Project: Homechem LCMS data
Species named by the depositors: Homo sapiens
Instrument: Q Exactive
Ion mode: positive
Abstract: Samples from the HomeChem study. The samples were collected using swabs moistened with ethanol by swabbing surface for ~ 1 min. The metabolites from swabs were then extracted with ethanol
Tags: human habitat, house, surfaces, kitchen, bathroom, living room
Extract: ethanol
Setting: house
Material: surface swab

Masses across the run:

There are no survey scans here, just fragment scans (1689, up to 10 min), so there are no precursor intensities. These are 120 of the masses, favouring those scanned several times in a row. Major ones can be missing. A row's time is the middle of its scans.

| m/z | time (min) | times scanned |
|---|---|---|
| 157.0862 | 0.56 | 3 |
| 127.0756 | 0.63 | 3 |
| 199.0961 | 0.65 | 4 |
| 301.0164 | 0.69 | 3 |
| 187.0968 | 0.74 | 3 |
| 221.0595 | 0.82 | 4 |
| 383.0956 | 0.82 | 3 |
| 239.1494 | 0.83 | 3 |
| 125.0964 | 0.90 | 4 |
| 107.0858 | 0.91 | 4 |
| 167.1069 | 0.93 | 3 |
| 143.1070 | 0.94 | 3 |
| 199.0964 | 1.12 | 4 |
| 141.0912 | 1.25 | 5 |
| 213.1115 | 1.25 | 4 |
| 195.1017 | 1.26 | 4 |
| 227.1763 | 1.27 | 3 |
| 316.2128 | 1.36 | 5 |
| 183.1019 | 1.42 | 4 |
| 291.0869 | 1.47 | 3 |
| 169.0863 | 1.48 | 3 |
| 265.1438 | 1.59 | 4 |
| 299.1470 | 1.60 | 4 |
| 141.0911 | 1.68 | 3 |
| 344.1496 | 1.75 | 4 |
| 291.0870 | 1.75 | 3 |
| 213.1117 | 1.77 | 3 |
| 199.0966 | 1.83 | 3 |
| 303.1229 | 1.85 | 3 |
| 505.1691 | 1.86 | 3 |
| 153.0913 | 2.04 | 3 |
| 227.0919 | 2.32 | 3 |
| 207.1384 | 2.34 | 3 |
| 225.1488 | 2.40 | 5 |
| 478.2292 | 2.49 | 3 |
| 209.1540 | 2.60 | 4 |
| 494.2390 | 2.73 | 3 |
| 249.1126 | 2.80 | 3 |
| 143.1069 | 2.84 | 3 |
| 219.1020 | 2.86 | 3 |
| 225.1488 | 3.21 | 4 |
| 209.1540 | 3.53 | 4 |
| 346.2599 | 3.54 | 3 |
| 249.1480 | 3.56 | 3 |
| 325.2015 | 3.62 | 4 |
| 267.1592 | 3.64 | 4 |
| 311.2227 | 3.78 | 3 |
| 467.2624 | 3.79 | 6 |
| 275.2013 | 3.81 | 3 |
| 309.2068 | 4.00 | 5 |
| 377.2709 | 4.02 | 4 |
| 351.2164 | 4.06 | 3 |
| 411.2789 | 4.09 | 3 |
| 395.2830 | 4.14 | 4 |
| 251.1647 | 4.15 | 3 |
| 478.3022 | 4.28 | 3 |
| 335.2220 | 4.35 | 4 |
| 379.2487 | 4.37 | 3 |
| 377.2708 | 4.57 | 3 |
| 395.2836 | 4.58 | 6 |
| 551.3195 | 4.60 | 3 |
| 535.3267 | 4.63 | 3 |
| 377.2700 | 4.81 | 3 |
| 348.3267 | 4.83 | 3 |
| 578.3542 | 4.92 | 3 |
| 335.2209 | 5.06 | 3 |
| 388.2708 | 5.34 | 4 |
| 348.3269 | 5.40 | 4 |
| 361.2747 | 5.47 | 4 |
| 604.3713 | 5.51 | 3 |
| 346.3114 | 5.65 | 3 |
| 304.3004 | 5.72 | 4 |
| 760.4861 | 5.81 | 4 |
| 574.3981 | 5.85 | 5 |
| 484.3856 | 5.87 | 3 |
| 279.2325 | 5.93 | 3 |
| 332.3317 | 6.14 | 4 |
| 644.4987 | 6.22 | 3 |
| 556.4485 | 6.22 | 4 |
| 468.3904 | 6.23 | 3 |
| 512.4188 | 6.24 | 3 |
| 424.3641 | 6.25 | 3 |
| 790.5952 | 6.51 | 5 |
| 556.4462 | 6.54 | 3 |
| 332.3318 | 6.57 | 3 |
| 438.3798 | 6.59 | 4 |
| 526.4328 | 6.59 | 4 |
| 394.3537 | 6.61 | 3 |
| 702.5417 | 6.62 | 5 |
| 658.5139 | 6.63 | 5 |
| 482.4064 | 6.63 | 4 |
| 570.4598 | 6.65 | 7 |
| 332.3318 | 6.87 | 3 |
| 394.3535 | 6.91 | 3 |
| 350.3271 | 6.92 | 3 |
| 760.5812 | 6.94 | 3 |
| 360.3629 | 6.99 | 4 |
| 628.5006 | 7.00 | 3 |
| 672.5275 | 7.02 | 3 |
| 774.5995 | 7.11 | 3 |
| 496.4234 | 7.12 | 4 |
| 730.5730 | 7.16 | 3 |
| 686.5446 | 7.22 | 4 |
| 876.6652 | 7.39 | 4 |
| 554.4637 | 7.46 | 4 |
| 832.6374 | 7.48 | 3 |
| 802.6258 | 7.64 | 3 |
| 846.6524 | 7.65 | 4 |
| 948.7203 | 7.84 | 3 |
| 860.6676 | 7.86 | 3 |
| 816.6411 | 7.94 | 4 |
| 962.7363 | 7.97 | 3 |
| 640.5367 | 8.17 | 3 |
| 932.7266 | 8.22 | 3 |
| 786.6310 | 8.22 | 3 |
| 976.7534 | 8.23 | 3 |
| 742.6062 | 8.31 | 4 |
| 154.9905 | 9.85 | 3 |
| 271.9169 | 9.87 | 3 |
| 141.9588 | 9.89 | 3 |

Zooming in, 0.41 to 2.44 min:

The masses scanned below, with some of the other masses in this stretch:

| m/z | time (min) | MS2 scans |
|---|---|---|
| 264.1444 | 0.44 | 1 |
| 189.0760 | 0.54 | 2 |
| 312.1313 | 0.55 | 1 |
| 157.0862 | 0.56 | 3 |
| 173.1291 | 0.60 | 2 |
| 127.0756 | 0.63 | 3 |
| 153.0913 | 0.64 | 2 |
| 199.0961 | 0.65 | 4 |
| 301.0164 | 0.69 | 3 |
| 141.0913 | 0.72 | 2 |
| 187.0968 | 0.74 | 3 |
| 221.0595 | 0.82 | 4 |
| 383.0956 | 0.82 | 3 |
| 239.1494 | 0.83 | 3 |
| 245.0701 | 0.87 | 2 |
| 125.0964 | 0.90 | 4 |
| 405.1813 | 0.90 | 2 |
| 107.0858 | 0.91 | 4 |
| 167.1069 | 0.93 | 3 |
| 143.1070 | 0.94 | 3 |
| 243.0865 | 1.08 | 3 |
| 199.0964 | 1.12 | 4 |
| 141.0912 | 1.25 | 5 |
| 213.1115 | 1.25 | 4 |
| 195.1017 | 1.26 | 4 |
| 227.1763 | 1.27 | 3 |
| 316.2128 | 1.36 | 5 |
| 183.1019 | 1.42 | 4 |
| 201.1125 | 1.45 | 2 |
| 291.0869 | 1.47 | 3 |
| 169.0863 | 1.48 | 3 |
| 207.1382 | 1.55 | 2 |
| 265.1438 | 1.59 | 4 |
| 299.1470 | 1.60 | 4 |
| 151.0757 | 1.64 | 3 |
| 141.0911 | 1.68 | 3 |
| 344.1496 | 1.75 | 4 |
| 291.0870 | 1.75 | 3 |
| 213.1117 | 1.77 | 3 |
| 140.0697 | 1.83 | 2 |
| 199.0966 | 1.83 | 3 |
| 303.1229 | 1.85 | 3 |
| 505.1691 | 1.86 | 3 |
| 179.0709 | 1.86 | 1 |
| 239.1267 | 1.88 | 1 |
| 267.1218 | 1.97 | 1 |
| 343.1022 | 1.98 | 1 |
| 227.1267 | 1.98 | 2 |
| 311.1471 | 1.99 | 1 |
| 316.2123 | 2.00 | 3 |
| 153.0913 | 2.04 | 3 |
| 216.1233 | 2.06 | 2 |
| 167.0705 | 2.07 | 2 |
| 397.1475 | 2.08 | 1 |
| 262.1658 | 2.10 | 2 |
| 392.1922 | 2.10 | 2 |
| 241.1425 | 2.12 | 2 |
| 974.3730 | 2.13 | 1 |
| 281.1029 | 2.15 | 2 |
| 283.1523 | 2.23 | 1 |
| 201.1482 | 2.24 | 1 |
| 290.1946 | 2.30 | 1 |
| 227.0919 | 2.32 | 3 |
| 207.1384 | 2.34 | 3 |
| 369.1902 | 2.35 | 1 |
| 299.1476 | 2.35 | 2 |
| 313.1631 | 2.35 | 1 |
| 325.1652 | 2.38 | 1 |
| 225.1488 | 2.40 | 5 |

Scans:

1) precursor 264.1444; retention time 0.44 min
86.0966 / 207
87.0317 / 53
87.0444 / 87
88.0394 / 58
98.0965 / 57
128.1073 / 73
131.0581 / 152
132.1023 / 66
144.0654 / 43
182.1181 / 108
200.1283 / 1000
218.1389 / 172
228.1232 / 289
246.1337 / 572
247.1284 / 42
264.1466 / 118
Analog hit: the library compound | CC(C)CC(NC(C=O)C(O)C(O)C(O)CO)C(=O)O | [M+H]+ | delta -30.0106 | -CH2O. (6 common, 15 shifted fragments) Formula C11H21NO6, [M+H]+. Treat the relationship as a lead only.
Peak assignments:
- 264.1466 = precursor
- 246.1337 = C11H20NO5+ (loss of H2O)
- 228.1232 = C11H18NO4+ (loss of 2 H2O)
- 218.1389 = C10H20NO4+ (loss of CH2O2)
- 200.1283 = C10H18NO3+ (loss of CH2O2 + H2O)
- 182.1181 = C10H16NO2+
- 144.0654 = C6H10NO3+ (loss of C5H12O3)
- 132.1023 = C6H14NO2+ (loss of C5H8O4)
- 128.1073 = C7H14NO+ (loss of C4H8O5)
- 98.0965 = C6H12N+ (loss of C5H10O6)
- 88.0394 = C3H6NO2+ (loss of C8H16O4)
- 87.0444 = C4H7O2+ (loss of C7H15NO4)
- 86.0966 = C5H12N+ (loss of C6H10O6)

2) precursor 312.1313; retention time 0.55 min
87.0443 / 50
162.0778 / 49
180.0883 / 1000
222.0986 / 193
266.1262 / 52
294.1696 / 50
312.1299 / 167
Likely formula C12H17N5O5 ([M+H]+, ion C12H18N5O5+). Confidence 0.96. Class: Purine nucleosides.
Peak assignments:
- 312.1299 = precursor
- 266.1262 = C11H16N5O3+ (loss of CH2O2)
- 222.0986 = C9H12N5O2+ (loss of C3H6O3)
- 180.0883 = C7H10N5O+ (loss of C5H8O4)
- 162.0778 = C7H8N5+ (loss of C5H10O5)
- 87.0443 = C4H7O2+

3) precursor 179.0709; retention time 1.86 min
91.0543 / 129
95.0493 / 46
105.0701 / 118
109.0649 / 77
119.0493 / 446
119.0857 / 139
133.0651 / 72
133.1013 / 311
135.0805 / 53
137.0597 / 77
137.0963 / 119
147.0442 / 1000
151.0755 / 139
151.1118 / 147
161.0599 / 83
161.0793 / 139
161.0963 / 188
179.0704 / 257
[M+H]+ of C10H10O3; a weak lead is Methyl 4-hydroxycinnamate, COC(=O)C=Cc1ccc(O)cc1 or something close to it. Confidence 0.54.
Ranked candidates for C10H10O3 [M+H]+:
- 0.34 Methyl 4-hydroxycinnamate, COC(=O)C=Cc1ccc(O)cc1
- 0.07 Coniferyl aldehyde, COc1cc(C=CC=O)ccc1O
- 0.59 other
Peak assignments:
- 179.0704 = precursor
- 161.0599 = C10H9O2+ (loss of H2O)
- 151.0755 = C9H11O2+ (loss of CO)
- 147.0442 = C9H7O2+ (loss of CH4O)
- 137.0597 = C8H9O2+ (loss of C2H2O)
- 135.0805 = C9H11O+ (loss of CO2)
- 133.0651 = C9H9O+ (loss of CH2O2)
- 119.0493 = C8H7O+ (loss of C2H4O2)
- 109.0649 = C7H9O+ (loss of C3H2O2)
- 105.0701 = C8H9+ (loss of C2H2O3)
- 95.0493 = C6H7O+ (loss of C4H4O2)
- 91.0543 = C7H7+ (loss of C3H4O3)

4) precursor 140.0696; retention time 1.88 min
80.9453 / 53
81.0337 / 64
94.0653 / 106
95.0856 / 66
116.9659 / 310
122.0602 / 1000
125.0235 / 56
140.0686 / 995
Mass differences fit H2O to 122.0602. Small ions: 122.0602 C7H8NO+, 94.0653 C6H8N+, 81.0337 C5H5O+.

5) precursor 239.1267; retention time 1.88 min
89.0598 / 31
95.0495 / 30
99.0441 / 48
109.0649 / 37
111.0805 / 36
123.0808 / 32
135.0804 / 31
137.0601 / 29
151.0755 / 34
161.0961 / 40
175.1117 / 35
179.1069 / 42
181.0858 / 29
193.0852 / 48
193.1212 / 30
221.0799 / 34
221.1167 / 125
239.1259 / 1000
Ion formula probably C11H20NaO4+. A better scan would help confirm this. Confidence 0.68.
Peak assignments:
- 239.1259 = precursor
- 193.1212 = C10H18NaO2+ (loss of CH2O2)
- 179.1069 = C11H15O2+
- 161.0961 = C11H13O+
- 151.0755 = C9H11O2+
- 137.0601 = C8H9O2+
- 135.0804 = C9H11O+
- 123.0808 = C8H11O+
- 111.0805 = C7H11O+ (loss of C4H9NaO3)
- 109.0649 = C7H9O+
- 99.0441 = C5H7O2+ (loss of C6H13NaO2)
- 95.0495 = C6H7O+
- 89.0598 = C4H9O2+ (loss of C7H11NaO2)

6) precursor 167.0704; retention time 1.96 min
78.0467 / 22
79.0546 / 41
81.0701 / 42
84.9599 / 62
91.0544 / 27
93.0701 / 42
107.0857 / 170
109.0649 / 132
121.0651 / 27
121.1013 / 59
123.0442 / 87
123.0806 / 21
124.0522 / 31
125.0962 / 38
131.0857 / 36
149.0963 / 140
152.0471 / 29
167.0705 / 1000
Likely formula C9H10O3 ([M+H]+, ion C9H11O3+). Confidence 0.85.
Peak assignments:
- 167.0705 = precursor
- 152.0471 = C8H8O3+•
- 124.0522 = C7H8O2+•
- 123.0806 = C8H11O+ (loss of CO2)
- 123.0442 = C7H7O2+ (loss of C2H4O)
- 121.0651 = C8H9O+ (loss of CH2O2)
- 109.0649 = C7H9O+ (loss of C2H2O2)
- 93.0701 = C7H9+ (loss of C2H2O3)
- 91.0544 = C7H7+ (loss of C2H4O3)
- 81.0701 = C6H9+ (loss of C3H2O3)
- 79.0546 = C6H7+ (loss of C3H4O3)
- 78.0467 = C6H6+•

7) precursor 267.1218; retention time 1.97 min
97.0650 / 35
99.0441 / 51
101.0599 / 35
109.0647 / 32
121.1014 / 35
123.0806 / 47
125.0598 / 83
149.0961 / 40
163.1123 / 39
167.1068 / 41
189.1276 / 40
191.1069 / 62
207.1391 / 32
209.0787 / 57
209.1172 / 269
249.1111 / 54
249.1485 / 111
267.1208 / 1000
Likely formula C12H20O5 ([M+Na]+, ion C12H20NaO5+). Confidence 0.85.
Peak assignments:
- 267.1208 = precursor
- 209.1172 = C12H17O3+
- 209.0787 = C9H14NaO4+ (loss of C3H6O)
- 191.1069 = C12H15O2+
- 167.1068 = C10H15O2+ (loss of C2H5NaO3)
- 163.1123 = C11H15O+
- 149.0961 = C10H13O+
- 125.0598 = C7H9O2+ (loss of C5H11NaO3)
- 123.0806 = C8H11O+ (loss of C4H9NaO4)
- 121.1014 = C9H13+ (loss of C3H7NaO5)
- 109.0647 = C7H9O+ (loss of C5H11NaO4)
- 101.0599 = C5H9O2+ (loss of C7H11NaO3)
- 99.0441 = C5H7O2+ (loss of C7H13NaO3)
- 97.0650 = C6H9O+ (loss of C6H11NaO4)

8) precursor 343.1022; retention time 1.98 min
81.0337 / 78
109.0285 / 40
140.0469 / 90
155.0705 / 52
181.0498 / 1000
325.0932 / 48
[M+H-H2O]+ of C15H20O10; a weak lead is COc1cc(C(=O)OCC2OC(O)C(O)C(O)C2O)cc(OC)c1O or something close to it. Confidence 0.59.
Peak assignments:
- 325.0932 = C15H17O8+ (loss of H2O)
- 181.0498 = C9H9O4+ (loss of C6H10O5)
- 155.0705 = C8H11O3+ (loss of C7H8O6)
- 109.0285 = C6H5O2+
- 81.0337 = C5H5O+

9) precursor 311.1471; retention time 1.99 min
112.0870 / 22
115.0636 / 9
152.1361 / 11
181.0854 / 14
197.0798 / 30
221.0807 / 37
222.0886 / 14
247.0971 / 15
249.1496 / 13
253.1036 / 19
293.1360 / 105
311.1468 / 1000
Ion formula probably C14H24NaO6+.

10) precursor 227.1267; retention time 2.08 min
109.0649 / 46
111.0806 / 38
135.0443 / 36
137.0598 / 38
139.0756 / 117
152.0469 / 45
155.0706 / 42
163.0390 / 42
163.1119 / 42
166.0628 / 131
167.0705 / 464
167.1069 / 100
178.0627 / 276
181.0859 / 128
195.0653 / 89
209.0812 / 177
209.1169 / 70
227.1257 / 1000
Ion formula probably C10H20NaO4+. The call may need more than this one scan.

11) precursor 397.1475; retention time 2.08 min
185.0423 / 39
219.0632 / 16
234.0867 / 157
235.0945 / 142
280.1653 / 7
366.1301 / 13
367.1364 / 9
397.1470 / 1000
[M+Na]+ of C17H26O9; a weak lead is Dihydrosyringin, COc1cc(CCCO)cc(OC)c1OC1OC(CO)C(O)C(O)C1O or something close to it. Confidence 0.54. Class: Organooxygen compounds.
Peak assignments:
- 397.1470 = precursor
- 367.1364 = C16H24NaO8+ (loss of CH2O)
- 235.0945 = C11H16NaO4+ (loss of C6H10O5)
- 234.0867 = C11H15NaO4+•
- 219.0632 = C10H12NaO4+ (loss of C7H14O5)
- 185.0423 = C6H10NaO5+

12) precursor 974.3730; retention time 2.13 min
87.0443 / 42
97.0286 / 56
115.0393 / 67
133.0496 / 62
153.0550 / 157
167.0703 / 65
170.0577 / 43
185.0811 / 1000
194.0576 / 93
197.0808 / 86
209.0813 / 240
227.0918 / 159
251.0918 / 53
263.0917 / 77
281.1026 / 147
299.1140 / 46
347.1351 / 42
Ion formula probably C40H64NO26+. Confidence 0.67.
Peak assignments:
- 347.1351 = C15H23O9+
- 299.1140 = C14H19O7+
- 281.1026 = C14H17O6+
- 263.0917 = C14H15O5+
- 251.0918 = C13H15O5+
- 227.0918 = C11H15O5+
- 209.0813 = C11H13O4+
- 197.0808 = C10H13O4+
- 185.0811 = C9H13O4+
- 167.0703 = C9H11O3+
- 153.0550 = C8H9O3+
- 133.0496 = C5H9O4+
- 115.0393 = C5H7O3+
- 97.0286 = C5H5O2+
- 87.0443 = C4H7O2+

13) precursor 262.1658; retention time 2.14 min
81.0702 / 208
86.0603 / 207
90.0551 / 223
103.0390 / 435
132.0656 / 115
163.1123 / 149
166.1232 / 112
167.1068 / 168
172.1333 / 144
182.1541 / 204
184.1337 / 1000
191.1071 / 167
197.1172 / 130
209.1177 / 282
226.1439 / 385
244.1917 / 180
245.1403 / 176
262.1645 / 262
Likely formula C12H23NO5 ([M+H]+, ion C12H24NO5+). Confidence 0.89.
Peak assignments:
- 262.1645 = precursor
- 226.1439 = C12H20NO3+ (loss of 2 H2O)
- 209.1177 = C12H17O3+ (loss of 2 H2O + NH3)
- 197.1172 = C11H17O3+
- 191.1071 = C12H15O2+
- 184.1337 = C10H18NO2+ (loss of C2H6O3)
- 182.1541 = C11H20NO+ (loss of CH4O4)
- 172.1333 = C9H18NO2+ (loss of C3H6O3)
- 167.1068 = C10H15O2+
- 166.1232 = C10H16NO+
- 163.1123 = C11H15O+
- 132.0656 = C5H10NO3+ (loss of C7H14O2)
- 103.0390 = C4H7O3+ (loss of C8H17NO2)
- 90.0551 = C3H8NO2+ (loss of C9H16O3)
- 86.0603 = C4H8NO+ (loss of C8H16O4)
- 81.0702 = C6H9+ (loss of C6H15NO5)

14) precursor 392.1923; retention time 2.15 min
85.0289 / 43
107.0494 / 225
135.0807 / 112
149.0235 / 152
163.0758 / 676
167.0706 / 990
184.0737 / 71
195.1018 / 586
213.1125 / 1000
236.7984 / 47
Appears at about the same time as scan 11, and together they fit one molecule, C17H26O9, as [M+Na]+ there and [M+NH4]+ here. [M+NH4]+ of C17H26O9; a weak lead is Dihydrosyringin, COc1cc(CCCO)cc(OC)c1OC1OC(CO)C(O)C(O)C1O or something close to it. Confidence 0.60.
Peak assignments:
- 213.1125 = C11H17O4+ (loss of C6H13NO5)
- 195.1018 = C11H15O3+ (loss of C6H15NO6)
- 167.0706 = C9H11O3+
- 163.0758 = C10H11O2+
- 149.0235 = C8H5O3+
- 135.0807 = C9H11O+
- 107.0494 = C7H7O+
- 85.0289 = C4H5O2+

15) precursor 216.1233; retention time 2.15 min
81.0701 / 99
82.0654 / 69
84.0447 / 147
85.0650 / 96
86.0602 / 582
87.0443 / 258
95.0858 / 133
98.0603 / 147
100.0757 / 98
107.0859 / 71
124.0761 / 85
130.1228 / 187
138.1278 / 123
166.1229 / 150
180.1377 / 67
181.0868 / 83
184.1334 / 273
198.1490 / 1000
Ion formula probably C10H18NO4+. Confidence 0.81.
Peak assignments:
- 181.0868 = C10H13O3+ (loss of H2O + NH3)
- 107.0859 = C8H11+ (loss of C2H7NO4)
- 95.0858 = C7H11+ (loss of C3H7NO4)
- 87.0443 = C4H7O2+ (loss of C6H11NO2)
- 85.0650 = C5H9O+ (loss of C5H9NO3)
- 81.0701 = C6H9+ (loss of C4H9NO4)

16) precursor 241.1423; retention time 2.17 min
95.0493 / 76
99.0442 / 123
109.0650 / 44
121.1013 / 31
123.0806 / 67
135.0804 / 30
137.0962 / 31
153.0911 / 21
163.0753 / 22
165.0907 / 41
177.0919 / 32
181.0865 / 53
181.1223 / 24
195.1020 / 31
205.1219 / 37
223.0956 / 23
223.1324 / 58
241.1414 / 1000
Mass differences fit H2O to 223.1324, 2 H2O to 205.1219. Small ions: 137.0962 C9H13O+, 135.0804 C9H11O+, 123.0806 C8H11O+, 121.1013 C9H13+, 109.0650 C7H9O+, 99.0442 C5H7O2+, 95.0493 C6H7O+.

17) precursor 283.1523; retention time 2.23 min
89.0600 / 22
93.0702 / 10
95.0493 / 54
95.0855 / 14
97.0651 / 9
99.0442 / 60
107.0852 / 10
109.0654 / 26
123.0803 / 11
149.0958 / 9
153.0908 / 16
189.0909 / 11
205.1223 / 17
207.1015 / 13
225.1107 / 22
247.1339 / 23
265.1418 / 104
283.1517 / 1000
Ion formula probably C13H24NaO5+. A better scan would help confirm this. Confidence 0.84.
Peak assignments:
- 283.1517 = precursor
- 265.1418 = C13H22NaO4+ (loss of H2O)
- 225.1107 = C10H18NaO4+ (loss of C3H6O)
- 205.1223 = C13H17O2+
- 153.0908 = C9H13O2+
- 149.0958 = C10H13O+
- 123.0803 = C8H11O+
- 109.0654 = C7H9O+
- 107.0852 = C8H11+
- 99.0442 = C5H7O2+ (loss of C8H17NaO3)
- 97.0651 = C6H9O+ (loss of C7H15NaO4)
- 95.0855 = C7H11+ (loss of C6H13NaO5)
- 95.0493 = C6H7O+
- 93.0702 = C7H9+
- 89.0600 = C4H9O2+ (loss of C9H15NaO3)

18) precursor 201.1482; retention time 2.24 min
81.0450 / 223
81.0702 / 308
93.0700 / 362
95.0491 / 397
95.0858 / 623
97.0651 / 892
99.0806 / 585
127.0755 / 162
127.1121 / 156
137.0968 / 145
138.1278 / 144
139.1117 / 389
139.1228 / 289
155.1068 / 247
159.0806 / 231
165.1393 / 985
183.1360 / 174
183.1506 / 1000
Likely formula C11H20O3 ([M+H]+, ion C11H21O3+). Confidence 0.93.
Peak assignments:
- 155.1068 = C9H15O2+ (loss of C2H6O)
- 139.1117 = C9H15O+ (loss of C2H6O2)
- 137.0968 = C9H13O+
- 127.1121 = C8H15O+ (loss of C3H6O2)
- 127.0755 = C7H11O2+ (loss of C4H10O)
- 99.0806 = C6H11O+ (loss of C5H10O2)
- 97.0651 = C6H9O+ (loss of C5H12O2)
- 95.0858 = C7H11+ (loss of C4H10O3)
- 95.0491 = C6H7O+
- 93.0700 = C7H9+
- 81.0702 = C6H9+ (loss of C5H12O3)

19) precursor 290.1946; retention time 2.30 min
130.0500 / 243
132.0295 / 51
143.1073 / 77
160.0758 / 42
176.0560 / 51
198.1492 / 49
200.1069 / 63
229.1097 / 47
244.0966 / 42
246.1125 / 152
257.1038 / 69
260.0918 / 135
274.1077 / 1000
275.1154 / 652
Small ions: 130.0500 C5H8NO3+.

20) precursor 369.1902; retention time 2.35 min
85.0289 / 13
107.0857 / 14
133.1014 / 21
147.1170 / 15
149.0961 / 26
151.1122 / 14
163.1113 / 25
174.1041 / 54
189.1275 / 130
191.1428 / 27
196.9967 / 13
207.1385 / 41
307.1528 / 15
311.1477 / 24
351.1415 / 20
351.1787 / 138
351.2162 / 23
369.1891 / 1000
Mass differences fit H2O to 351.1787, C6H12O6 to 189.1275. Ranked ion formulas (unconfirmed): C13H30N4O6P+ 0.67; C17H30NaO7+ 0.24. Top candidate: [M+H]+ of C13H29N4O6P. Under C13H30N4O6P+: peaks explained: 351.1787 C13H28N4O5P+, 311.1477 C10H24N4O5P+, 307.1528 C11H24N4O4P+, 196.9967 C3H6N2O6P+, 151.1122 C10H15O+, 147.1170 C11H15+, 133.1014 C10H13+, 107.0857 C8H11+, 85.0289 C4H5O2+.

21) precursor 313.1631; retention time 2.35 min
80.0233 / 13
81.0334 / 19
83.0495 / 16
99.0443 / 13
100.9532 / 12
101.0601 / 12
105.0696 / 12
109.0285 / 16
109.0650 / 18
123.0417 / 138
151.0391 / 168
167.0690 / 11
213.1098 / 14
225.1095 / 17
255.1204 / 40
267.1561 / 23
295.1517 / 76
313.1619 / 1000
Likely formula C14H26O6 ([M+Na]+, ion C14H26NaO6+). A better scan would help confirm this. Confidence 0.73.
Peak assignments:
- 313.1619 = precursor
- 295.1517 = C14H24NaO5+ (loss of H2O)
- 267.1561 = C13H24NaO4+ (loss of CH2O2)
- 255.1204 = C11H20NaO5+ (loss of C3H6O)
- 225.1095 = C10H18NaO4+ (loss of C4H8O2)
- 213.1098 = C9H18NaO4+ (loss of C5H8O2)
- 167.0690 = C7H12NaO3+ (loss of C7H14O3)
- 151.0391 = C8H7O3+
- 123.0417 = C5H8NaO2+ (loss of C9H18O4)
- 109.0650 = C7H9O+
- 109.0285 = C6H5O2+
- 105.0696 = C8H9+
- 101.0601 = C5H9O2+
- 99.0443 = C5H7O2+
- 83.0495 = C5H7O+
- 81.0334 = C5H5O+

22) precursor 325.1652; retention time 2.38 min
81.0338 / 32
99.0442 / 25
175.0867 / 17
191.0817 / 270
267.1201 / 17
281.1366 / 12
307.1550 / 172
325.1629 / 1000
Likely metal adduct ion. Confidence 0.65.

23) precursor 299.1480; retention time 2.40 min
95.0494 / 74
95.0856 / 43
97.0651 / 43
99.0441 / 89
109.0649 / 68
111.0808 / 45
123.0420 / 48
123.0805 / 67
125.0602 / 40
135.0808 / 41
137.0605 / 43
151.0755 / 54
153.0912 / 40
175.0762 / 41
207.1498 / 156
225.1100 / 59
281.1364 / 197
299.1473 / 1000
Ion formula probably C13H24NaO6+. A better scan would help confirm this. Confidence 0.63.
Peak assignments:
- 299.1473 = precursor
- 281.1364 = C13H22NaO5+ (loss of H2O)
- 225.1100 = C10H18NaO4+ (loss of C3H6O2)
- 175.0762 = C11H11O2+
- 153.0912 = C9H13O2+
- 151.0755 = C9H11O2+
- 137.0605 = C8H9O2+
- 135.0808 = C9H11O+
- 125.0602 = C7H9O2+
- 123.0805 = C8H11O+
- 123.0420 = C5H8NaO2+ (loss of C8H16O4)
- 111.0808 = C7H11O+ (loss of C6H13NaO5)
- 109.0649 = C7H9O+
- 99.0441 = C5H7O2+
- 97.0651 = C6H9O+
- 95.0856 = C7H11+
- 95.0494 = C6H7O+

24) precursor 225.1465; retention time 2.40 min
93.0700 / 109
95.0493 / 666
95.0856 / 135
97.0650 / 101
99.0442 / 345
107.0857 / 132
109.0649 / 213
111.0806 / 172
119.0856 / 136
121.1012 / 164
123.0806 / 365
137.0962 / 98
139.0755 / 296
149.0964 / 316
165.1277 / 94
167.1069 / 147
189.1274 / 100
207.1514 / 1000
Small ions: 149.0964 C10H13O+.

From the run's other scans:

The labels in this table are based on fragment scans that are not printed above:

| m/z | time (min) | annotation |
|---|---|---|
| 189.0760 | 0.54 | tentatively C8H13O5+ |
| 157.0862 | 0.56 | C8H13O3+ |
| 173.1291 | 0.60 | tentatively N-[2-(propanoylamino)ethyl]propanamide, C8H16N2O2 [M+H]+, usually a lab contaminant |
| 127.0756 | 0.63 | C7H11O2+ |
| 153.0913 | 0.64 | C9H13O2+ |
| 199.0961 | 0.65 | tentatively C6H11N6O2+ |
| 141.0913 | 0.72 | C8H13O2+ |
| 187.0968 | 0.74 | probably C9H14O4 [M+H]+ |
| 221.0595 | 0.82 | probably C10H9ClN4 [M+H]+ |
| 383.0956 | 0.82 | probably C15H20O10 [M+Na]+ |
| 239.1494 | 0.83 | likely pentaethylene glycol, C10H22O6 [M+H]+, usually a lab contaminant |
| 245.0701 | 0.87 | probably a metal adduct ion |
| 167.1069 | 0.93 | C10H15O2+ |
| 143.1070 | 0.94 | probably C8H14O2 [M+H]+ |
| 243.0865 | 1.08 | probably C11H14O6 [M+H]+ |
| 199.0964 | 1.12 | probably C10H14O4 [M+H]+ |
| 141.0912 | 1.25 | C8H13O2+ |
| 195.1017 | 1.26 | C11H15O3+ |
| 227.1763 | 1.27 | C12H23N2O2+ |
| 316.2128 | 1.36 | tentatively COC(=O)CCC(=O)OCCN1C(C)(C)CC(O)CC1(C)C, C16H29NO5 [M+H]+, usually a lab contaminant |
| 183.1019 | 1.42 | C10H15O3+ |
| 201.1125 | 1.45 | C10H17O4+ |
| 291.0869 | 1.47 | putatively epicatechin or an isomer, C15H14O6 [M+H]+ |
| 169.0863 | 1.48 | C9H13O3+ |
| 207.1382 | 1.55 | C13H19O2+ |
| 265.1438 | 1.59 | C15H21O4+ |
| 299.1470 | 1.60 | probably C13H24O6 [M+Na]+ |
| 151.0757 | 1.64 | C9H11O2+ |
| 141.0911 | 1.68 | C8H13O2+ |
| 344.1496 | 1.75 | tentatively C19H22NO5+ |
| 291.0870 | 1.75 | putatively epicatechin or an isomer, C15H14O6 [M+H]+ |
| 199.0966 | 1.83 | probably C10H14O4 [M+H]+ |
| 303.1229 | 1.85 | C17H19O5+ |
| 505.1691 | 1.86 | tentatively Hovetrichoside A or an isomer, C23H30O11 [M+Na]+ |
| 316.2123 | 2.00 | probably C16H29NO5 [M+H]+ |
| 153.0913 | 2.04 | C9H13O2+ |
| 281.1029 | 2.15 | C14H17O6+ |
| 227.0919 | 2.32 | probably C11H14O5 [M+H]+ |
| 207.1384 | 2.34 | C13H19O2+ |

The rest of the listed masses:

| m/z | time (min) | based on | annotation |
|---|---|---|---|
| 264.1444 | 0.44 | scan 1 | probably C11H21NO6 [M+H]+ |
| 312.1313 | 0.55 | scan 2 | probably C12H17N5O5 [M+H]+ |
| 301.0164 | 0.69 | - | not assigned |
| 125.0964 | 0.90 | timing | probably [M+H-H2O]+ of the molecule that gives 143.1070 (C8H14O2) |
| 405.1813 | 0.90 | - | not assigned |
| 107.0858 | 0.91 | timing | probably [M+H-2H2O]+ of the molecule that gives 143.1070 (C8H14O2) |
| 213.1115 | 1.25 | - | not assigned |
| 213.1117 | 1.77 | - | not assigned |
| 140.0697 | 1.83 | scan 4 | not assigned |
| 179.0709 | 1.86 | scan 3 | tentatively Methyl 4-hydroxycinnamate or an isomer, C10H10O3 [M+H]+ |
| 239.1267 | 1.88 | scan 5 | tentatively C11H20NaO4+ |
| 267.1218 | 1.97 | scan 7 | probably C12H20O5 [M+Na]+ |
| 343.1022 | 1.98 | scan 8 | tentatively COc1cc(C(=O)OCC2OC(O)C(O)C(O)C2O)cc(OC)c1O or an isomer, C15H20O10 [M+H-H2O]+ |
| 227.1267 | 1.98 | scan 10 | tentatively C10H20NaO4+ |
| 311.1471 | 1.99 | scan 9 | tentatively C14H24NaO6+ |
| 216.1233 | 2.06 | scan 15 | tentatively C10H18NO4+ |
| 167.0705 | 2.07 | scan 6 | probably C9H10O3 [M+H]+ |
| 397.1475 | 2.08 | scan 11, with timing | probably [M+Na]+ of the molecule that gives 392.1922 (tentatively Dihydrosyringin or an isomer) |
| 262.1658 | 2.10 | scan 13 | probably C12H23NO5 [M+H]+ |
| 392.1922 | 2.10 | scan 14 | tentatively Dihydrosyringin or an isomer, C17H26O9 [M+NH4]+ |
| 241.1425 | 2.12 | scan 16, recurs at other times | not assigned (perhaps background, or a peak's tail) |
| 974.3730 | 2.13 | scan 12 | tentatively C40H64NO26+ |
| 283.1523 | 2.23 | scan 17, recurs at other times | tentatively C13H24NaO5+ (perhaps background, or a peak's tail) |
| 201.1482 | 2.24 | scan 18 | probably C11H20O3 [M+H]+ |
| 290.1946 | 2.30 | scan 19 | not assigned |
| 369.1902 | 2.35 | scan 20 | not assigned |
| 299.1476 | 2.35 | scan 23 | tentatively C13H24NaO6+ |
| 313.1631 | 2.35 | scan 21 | probably C14H26O6 [M+Na]+ |
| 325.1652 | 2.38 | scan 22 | probably a metal adduct ion |
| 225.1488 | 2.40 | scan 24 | not assigned |

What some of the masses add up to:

- At 0.94 min, 3 masses probably come from one molecule, C8H14O2: 143.1070 [M+H]+, 125.0964 [M+H-H2O]+ and 107.0858 [M+H-2H2O]+.
- At 2.10 min, 2 masses probably come from one molecule, tentatively Dihydrosyringin or an isomer (C17H26O9): 392.1922 [M+NH4]+ and 397.1475 [M+Na]+.